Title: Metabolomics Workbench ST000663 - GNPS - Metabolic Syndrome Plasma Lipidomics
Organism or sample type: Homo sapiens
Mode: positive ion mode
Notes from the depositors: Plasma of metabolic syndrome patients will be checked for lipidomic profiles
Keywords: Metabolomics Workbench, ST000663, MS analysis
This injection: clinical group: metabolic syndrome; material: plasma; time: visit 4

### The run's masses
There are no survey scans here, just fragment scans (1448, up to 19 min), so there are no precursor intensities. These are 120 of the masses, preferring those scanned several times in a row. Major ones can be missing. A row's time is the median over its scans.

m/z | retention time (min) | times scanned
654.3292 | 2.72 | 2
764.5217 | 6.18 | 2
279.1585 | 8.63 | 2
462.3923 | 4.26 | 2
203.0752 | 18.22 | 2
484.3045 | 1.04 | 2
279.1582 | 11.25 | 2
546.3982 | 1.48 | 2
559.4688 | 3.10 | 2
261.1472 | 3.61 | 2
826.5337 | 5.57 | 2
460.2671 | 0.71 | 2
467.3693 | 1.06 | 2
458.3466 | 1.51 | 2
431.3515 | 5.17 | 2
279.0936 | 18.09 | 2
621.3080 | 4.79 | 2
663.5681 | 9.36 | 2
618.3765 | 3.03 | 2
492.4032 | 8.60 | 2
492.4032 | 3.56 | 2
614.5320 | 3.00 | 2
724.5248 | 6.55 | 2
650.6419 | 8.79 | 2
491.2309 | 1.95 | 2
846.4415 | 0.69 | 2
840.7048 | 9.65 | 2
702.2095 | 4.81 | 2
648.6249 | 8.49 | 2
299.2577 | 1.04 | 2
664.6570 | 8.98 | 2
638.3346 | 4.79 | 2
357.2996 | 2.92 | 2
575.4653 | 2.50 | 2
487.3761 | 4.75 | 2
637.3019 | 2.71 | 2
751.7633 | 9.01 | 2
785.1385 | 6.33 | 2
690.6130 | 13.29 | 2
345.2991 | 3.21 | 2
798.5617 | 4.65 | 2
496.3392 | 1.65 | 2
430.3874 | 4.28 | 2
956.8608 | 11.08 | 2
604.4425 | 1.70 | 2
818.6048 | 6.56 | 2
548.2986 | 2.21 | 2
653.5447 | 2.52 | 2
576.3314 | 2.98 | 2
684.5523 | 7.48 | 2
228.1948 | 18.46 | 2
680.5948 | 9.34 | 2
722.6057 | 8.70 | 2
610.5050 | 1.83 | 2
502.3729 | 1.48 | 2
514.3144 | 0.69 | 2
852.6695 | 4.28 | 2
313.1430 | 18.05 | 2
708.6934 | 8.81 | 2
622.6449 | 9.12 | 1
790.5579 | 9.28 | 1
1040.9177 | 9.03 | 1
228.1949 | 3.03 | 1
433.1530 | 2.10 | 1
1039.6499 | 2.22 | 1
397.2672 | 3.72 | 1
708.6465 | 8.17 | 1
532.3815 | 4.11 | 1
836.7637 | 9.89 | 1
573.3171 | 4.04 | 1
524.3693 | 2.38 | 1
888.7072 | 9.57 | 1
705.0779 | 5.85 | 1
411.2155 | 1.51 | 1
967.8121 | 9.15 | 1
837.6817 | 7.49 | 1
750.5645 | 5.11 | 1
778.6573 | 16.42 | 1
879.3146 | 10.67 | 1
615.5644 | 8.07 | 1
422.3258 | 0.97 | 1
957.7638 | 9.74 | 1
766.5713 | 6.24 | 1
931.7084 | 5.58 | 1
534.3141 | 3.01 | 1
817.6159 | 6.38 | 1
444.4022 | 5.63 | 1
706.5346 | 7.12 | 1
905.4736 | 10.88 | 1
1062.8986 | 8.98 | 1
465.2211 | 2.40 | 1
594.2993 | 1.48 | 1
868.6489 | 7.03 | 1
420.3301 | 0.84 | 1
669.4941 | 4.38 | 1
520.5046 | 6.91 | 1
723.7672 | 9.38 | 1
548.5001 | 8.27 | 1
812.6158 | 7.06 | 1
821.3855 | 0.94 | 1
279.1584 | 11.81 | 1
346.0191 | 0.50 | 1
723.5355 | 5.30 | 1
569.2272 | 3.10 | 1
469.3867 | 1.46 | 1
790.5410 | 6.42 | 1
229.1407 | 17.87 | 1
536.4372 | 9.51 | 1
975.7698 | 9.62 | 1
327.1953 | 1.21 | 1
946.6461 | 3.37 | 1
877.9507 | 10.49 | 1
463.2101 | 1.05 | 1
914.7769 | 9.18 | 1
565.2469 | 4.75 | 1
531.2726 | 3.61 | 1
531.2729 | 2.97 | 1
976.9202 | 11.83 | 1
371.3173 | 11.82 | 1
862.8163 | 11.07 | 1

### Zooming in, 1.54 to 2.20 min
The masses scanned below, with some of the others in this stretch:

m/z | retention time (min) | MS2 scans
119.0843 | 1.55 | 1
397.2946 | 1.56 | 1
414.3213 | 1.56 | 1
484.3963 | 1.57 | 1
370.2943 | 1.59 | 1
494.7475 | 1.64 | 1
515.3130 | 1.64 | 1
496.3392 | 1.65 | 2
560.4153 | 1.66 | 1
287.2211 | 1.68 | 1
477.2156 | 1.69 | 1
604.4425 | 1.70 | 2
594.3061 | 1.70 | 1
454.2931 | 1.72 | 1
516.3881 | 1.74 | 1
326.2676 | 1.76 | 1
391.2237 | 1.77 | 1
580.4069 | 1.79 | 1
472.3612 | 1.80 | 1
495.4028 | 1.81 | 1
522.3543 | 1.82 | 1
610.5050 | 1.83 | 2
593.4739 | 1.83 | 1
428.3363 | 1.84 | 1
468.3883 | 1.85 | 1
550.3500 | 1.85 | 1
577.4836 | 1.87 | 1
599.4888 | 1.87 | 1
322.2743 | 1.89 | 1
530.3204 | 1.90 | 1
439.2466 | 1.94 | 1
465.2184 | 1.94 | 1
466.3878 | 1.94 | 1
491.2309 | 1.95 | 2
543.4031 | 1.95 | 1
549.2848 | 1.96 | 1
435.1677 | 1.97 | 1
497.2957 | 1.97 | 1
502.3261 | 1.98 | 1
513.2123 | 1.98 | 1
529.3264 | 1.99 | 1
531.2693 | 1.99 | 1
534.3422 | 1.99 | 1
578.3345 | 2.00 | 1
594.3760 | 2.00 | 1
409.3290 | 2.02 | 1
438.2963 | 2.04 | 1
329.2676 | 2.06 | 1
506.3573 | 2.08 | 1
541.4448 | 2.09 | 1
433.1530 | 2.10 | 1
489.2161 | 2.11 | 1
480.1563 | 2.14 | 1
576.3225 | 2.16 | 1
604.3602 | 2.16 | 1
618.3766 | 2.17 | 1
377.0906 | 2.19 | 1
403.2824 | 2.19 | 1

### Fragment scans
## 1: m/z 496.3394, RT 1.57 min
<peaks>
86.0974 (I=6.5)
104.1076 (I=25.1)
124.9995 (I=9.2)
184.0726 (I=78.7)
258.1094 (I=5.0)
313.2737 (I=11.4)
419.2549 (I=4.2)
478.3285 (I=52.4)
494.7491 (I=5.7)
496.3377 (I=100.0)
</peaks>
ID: Lipid: LPC 16:0 (C24H50NO7P, [M+H]+).

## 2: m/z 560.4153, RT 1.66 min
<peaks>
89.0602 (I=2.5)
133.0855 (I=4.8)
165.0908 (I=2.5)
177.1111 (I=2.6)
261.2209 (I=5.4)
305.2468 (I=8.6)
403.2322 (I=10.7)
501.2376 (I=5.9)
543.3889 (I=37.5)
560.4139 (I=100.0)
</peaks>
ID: Ion C30H58NO8+, likely [M+NH4]+ of C30H54O8; structure open.
Possible structures for C30H54O8 [M+NH4]+ (probability):
CCCCCCCCCCc1ccc(OCCOCCOCCOCCOCCOCCOCCO)cc1 (in silico): 0.11
CCCCCCCC(C)(C)c1ccc(OCCOCCOCCOCCOCCOCCOCCO)cc1 (in silico): 0.04
other: 0.85

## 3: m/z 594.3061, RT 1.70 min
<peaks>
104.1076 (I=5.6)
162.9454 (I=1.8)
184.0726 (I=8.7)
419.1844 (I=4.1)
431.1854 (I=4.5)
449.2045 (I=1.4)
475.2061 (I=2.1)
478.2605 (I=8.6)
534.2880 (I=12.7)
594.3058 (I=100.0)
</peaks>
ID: Precursor loses C2H4O2 to 534.2880. Low-mass fragments fit 104.1076 C5H14NO+. Formula: undetermined. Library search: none.

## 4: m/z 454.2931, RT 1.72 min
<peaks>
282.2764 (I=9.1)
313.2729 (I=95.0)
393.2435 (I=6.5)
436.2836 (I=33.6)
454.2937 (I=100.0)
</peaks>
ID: Lipid: LPE 16:0 (C21H44NO7P, [M+H]+).

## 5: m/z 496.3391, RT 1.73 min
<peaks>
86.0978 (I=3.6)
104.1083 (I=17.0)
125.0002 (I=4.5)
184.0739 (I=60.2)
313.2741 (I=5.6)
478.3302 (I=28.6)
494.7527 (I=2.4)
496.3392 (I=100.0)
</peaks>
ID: Fragments are those of a lysophosphatidylcholine. Mass fits LPC 16:0, C24H50NO7P, as [M+H]+.

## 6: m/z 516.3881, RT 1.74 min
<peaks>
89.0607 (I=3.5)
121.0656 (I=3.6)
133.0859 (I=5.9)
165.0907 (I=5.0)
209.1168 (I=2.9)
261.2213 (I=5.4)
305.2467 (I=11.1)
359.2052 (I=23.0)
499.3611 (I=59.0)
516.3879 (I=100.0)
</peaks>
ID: Ion C28H54NO7+, likely [M+NH4]+ of C28H50O7; structure open.
Possible structures for C28H50O7 [M+NH4]+ (probability):
CCCCCCCCCCc1ccc(OCCOCCOCCOCCOCCOCCO)cc1: 0.20
other: 0.80

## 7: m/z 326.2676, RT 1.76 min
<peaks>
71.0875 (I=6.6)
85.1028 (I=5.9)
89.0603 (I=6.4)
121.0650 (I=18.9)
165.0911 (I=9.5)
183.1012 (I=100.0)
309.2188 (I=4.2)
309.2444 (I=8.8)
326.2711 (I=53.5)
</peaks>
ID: Ion C19H36NO3+, likely [M+NH4]+ of C19H32O3; structure open.
Possible structures for C19H32O3 [M+NH4]+ (probability):
2-[2-[4-(2-methyloctan-2-yl)phenoxy]ethoxy]ethanol, CCCCCCC(C)(C)c1ccc(OCCOCCO)cc1: 0.13
2-[2-[4-(3,6-dimethylheptan-3-yl)phenoxy]ethoxy]ethanol, CCC(C)(CCC(C)C)c1ccc(OCCOCCO)cc1: 0.05
2-[2-(4-nonan-2-ylphenoxy)ethoxy]ethanol, CCCCCCCC(C)c1ccc(OCCOCCO)cc1: 0.04
other: 0.78

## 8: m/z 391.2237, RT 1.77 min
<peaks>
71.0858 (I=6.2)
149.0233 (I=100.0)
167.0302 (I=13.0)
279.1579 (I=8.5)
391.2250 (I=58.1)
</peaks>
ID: Low-mass fragments fit 71.0858 C5H11+. Formula: undetermined. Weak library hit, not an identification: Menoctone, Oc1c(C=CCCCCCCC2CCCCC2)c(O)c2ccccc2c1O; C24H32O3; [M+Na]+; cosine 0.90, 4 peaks.

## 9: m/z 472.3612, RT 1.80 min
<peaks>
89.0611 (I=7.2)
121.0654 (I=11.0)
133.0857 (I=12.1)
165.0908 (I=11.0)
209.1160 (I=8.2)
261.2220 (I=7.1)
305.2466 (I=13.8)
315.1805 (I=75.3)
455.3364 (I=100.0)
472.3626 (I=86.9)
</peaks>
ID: Ion C26H50NO6+, likely [M+NH4]+ of C26H46O6; structure open. Class: Benzene and substituted derivatives.

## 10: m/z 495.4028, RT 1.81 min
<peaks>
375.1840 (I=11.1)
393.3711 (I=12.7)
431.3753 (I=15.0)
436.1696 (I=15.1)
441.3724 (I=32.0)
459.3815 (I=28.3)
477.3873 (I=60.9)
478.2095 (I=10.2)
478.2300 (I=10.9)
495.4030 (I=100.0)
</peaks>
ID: Precursor loses 3 H2O to 441.3724. Best ion formula, uncertain: C30H55O5+.

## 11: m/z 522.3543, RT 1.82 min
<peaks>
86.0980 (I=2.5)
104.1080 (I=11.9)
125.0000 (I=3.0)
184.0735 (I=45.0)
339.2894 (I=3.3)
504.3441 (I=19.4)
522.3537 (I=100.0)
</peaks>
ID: [M+H]+ of LPC 18:1, C26H52NO7P (rule-based lipid annotation).

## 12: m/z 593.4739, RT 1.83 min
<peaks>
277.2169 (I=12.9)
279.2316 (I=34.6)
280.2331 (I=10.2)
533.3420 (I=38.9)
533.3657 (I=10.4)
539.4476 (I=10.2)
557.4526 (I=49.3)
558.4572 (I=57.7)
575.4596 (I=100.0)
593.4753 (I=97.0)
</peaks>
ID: Precursor loses 3 H2O to 539.4476. The ion is C36H65O6+. This scan alone may not settle the call.

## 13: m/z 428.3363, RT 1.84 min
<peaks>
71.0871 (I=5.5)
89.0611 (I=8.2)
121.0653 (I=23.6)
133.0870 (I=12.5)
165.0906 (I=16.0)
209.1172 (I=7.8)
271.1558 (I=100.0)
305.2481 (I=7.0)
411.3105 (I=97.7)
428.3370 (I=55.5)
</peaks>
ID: Ion C24H46NO5+, likely [M+NH4]+ of C24H42O5; structure open.

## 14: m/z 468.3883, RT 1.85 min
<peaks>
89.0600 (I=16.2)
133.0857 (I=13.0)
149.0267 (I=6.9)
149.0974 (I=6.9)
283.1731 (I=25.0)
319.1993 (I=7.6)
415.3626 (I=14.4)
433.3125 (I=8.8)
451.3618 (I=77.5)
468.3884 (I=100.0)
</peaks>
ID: Ion C24H54NO7+, likely [M+NH4]+ of C24H50O7; structure open. Class: Organooxygen compounds. This scan alone may not settle the call.
Possible structures for C24H50O7 [M+NH4]+ (probability):
Hexaethylene glycol monododecyl ether, CCCCCCCCCCCCOCCOCCOCCOCCOCCOCCO: 0.41
CCCCCCCCCCC(C)OCCOCCOCCOCCOCCOCCO (in silico): 0.04
CCCCCCCC(CCCC)OCCOCCOCCOCCOCCOCCO: 0.03
other: 0.52

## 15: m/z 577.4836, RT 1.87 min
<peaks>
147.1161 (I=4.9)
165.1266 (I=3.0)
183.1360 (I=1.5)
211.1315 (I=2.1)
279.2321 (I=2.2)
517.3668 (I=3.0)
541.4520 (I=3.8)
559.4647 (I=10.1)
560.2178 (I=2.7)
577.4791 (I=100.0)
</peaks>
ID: Best ion formula, uncertain: C36H65O5+. This scan alone may not settle the call.

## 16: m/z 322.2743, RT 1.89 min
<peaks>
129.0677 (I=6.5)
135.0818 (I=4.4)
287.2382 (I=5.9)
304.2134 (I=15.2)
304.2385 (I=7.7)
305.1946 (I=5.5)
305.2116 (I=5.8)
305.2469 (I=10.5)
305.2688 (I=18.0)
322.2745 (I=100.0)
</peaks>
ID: Precursor loses H2O + NH3 to 287.2382. Best ion formula, uncertain: C20H36NO2+. This scan alone may not settle the call.

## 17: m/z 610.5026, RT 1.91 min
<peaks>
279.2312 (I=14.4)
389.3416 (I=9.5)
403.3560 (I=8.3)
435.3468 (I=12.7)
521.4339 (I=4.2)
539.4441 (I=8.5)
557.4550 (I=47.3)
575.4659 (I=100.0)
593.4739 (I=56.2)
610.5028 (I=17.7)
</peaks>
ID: Ion C36H68NO6+, likely [M+NH4]+ of C36H64O6; structure open.

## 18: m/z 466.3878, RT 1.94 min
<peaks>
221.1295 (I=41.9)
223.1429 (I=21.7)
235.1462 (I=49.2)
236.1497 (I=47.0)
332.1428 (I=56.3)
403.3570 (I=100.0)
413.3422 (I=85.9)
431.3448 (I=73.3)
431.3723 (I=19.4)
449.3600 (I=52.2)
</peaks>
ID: The ion is C28H52NO4+. This scan alone may not settle the call.

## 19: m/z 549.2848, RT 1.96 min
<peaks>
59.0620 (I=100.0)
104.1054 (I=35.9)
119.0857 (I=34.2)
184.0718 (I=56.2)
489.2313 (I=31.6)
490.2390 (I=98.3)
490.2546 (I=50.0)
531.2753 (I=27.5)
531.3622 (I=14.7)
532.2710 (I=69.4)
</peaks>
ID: Precursor loses H2O to 531.2753. Low-mass fragments fit 119.0857 C9H11+. Formula: undetermined. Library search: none.

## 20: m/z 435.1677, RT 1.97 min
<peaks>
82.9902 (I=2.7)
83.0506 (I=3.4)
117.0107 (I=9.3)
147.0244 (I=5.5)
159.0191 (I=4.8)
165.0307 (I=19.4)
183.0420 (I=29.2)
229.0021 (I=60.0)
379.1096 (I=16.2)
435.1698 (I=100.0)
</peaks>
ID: Ion C19H33O7P2+, likely [M+H]+ of C19H32O7P2; structure open.
Possible structures for C19H32O7P2 [M+H]+ (probability):
CC(C)(C)c1ccc(OP2OCC(CO)(COP(O)O)CO2)c(C(C)(C)C)c1 (in silico): 0.18
other: 0.82

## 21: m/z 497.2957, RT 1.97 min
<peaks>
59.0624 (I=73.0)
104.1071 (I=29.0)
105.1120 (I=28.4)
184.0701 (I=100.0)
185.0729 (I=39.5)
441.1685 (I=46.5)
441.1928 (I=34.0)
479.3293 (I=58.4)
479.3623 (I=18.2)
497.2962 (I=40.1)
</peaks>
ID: Low-mass fragments fit 104.1071 C5H14NO+. Formula: undetermined. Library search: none.

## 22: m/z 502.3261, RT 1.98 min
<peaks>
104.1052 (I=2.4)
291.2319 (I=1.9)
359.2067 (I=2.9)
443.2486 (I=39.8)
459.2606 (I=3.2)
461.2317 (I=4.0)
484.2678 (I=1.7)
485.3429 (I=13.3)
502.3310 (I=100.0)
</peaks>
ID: Best ion formula, uncertain: C24H50NNaO6P+. This scan alone may not settle the call.

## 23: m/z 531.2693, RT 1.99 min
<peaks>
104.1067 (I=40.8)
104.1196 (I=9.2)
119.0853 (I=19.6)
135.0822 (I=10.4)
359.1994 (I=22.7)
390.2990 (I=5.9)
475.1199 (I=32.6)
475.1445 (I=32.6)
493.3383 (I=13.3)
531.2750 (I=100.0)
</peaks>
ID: Low-mass fragments fit 119.0853 C9H11+, 104.1067 C5H14NO+. Formula: undetermined. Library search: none.

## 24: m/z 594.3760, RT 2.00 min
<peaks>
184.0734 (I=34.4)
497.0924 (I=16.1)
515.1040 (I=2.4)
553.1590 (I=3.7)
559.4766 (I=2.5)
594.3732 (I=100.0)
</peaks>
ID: Probably PC 21:1;O, C29H56NO9P, as [M+H]+.

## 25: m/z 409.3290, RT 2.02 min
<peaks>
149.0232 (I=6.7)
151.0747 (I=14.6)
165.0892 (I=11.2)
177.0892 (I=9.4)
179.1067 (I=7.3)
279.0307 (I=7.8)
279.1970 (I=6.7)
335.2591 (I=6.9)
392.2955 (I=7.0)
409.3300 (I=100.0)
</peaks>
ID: Best ion formula, uncertain: C25H45O4+. This scan alone may not settle the call.

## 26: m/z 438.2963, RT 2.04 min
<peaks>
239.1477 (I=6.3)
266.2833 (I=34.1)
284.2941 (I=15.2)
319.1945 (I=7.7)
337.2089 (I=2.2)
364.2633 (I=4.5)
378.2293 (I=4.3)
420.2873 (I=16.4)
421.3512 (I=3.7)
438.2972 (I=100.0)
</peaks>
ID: [M+H]+ of C21H44NO6P. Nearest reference: LPE O-16:1; the fit is partial. Class: ether lysophosphatidylethanolamine.

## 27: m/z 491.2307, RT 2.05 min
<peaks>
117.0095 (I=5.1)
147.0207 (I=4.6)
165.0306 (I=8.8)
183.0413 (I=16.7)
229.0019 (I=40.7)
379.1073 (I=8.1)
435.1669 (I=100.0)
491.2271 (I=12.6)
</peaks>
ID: Best ion formula, uncertain: C23H41O7P2+.

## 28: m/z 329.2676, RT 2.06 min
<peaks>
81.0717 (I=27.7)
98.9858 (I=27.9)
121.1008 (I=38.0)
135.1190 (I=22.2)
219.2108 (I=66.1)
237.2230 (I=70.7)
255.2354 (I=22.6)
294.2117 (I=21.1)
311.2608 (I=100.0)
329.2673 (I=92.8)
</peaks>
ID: Low-mass fragments fit 121.1008 C9H13+. Formula: undetermined. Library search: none.

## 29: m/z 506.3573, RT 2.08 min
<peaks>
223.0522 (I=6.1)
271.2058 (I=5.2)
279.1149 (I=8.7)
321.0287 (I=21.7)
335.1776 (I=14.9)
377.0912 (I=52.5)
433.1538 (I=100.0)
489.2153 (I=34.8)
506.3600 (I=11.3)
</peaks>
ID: Best ion formula, uncertain: C26H53NO6P+. Some main peaks are unassigned, so the spectrum may be mixed.

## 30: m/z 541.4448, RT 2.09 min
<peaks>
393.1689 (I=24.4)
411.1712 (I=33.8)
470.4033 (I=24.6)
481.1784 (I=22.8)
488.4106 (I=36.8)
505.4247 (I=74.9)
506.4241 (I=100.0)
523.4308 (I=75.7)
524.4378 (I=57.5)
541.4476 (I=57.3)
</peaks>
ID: Precursor loses 2 H2O to 505.4247. Best ion formula, uncertain: C32H61O6+.

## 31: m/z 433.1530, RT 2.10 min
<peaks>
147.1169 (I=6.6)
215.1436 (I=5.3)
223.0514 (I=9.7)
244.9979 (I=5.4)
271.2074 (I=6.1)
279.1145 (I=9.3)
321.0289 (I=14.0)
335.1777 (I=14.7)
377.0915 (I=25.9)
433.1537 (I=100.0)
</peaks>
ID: Precursor loses C4H8 to 377.0915, H3PO4 to 335.1777. Low-mass fragments fit 147.1169 C11H15+. Formula: undetermined. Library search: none.

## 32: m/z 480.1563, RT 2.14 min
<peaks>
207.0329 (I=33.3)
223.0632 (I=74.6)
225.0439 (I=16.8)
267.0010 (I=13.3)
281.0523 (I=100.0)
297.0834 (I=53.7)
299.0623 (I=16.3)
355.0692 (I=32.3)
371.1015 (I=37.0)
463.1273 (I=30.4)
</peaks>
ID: Formula: undetermined. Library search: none.

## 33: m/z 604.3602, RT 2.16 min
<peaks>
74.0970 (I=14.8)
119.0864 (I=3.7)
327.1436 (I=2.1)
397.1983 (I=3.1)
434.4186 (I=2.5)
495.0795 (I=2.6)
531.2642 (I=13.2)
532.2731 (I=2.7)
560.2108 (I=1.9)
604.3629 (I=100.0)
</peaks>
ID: Low-mass fragments fit 119.0864 C9H11+, 74.0970 C4H12N+. Formula: undetermined. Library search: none.

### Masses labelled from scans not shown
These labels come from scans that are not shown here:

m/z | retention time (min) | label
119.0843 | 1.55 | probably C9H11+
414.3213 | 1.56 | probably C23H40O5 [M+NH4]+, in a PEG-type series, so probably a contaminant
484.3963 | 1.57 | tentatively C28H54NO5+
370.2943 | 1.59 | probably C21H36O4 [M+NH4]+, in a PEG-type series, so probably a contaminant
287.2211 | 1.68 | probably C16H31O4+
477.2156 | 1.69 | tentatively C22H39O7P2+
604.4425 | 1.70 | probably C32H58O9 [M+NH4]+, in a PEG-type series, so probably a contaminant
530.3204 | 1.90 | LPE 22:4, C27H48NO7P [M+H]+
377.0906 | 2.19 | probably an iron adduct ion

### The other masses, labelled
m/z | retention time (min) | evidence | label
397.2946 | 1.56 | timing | probably [M+H]+ of the molecule that gives 414.3213 (C23H40O5), in a PEG-type series, so probably a contaminant
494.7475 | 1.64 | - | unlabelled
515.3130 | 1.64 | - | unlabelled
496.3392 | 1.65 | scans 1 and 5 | LPC 16:0, C24H50NO7P [M+H]+
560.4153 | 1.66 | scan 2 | probably C30H54O8 [M+NH4]+, in a PEG-type series, so probably a contaminant
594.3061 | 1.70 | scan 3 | unlabelled
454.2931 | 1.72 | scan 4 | LPE 16:0, C21H44NO7P [M+H]+
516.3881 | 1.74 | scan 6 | probably C28H50O7 [M+NH4]+, in a PEG-type series, so probably a contaminant
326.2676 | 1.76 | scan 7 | probably C19H32O3 [M+NH4]+, in a PEG-type series, so probably a contaminant
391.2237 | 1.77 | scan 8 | unlabelled
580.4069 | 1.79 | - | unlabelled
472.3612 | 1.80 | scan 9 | probably C26H46O6 [M+NH4]+, in a PEG-type series, so probably a contaminant
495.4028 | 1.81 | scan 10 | tentatively C30H55O5+
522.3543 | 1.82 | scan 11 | LPC 18:1, C26H52NO7P [M+H]+
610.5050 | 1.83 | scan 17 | probably C36H64O6 [M+NH4]+
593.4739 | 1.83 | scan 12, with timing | probably [M+H]+ of the molecule that gives 610.5050 (C36H64O6)
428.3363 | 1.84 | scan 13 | probably C24H42O5 [M+NH4]+, in a PEG-type series, so probably a contaminant
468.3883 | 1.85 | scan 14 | probably C24H50O7 [M+NH4]+
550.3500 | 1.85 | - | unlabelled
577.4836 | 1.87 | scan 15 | tentatively C36H65O5+
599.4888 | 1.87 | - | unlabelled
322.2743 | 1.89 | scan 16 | tentatively C20H36NO2+
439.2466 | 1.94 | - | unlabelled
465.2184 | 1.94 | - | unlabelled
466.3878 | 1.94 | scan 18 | probably C28H52NO4+
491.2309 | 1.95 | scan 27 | tentatively C23H41O7P2+
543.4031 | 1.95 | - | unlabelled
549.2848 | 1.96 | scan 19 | unlabelled
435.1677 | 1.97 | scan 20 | probably C19H32O7P2 [M+H]+
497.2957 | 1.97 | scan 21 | unlabelled
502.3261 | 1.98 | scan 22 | tentatively C24H50NNaO6P+
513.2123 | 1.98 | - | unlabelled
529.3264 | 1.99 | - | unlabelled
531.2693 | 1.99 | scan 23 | unlabelled
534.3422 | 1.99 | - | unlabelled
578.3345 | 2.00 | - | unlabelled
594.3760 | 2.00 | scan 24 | likely PC 21:1;O, C29H56NO9P [M+H]+
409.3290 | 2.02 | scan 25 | tentatively C25H45O4+
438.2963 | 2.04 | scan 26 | tentatively LPE O-16:1 or an isomer, C21H44NO6P [M+H]+
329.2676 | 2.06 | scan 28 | unlabelled
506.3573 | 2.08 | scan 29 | tentatively C26H53NO6P+ (the spectrum may be mixed)
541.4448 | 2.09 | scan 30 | tentatively C32H61O6+
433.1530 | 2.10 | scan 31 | unlabelled
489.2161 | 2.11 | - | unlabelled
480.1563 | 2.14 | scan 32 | unlabelled
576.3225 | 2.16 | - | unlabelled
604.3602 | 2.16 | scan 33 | unlabelled
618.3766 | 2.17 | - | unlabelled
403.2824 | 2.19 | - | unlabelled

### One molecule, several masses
- At 1.56 min, 2 masses probably come from one molecule, C23H40O5, in a PEG-type series, so probably a contaminant: 414.3213 [M+NH4]+ and 397.2946 [M+H]+.
- At 1.83 min, 2 masses probably come from one molecule, C36H64O6: 610.5050 [M+NH4]+ and 593.4739 [M+H]+.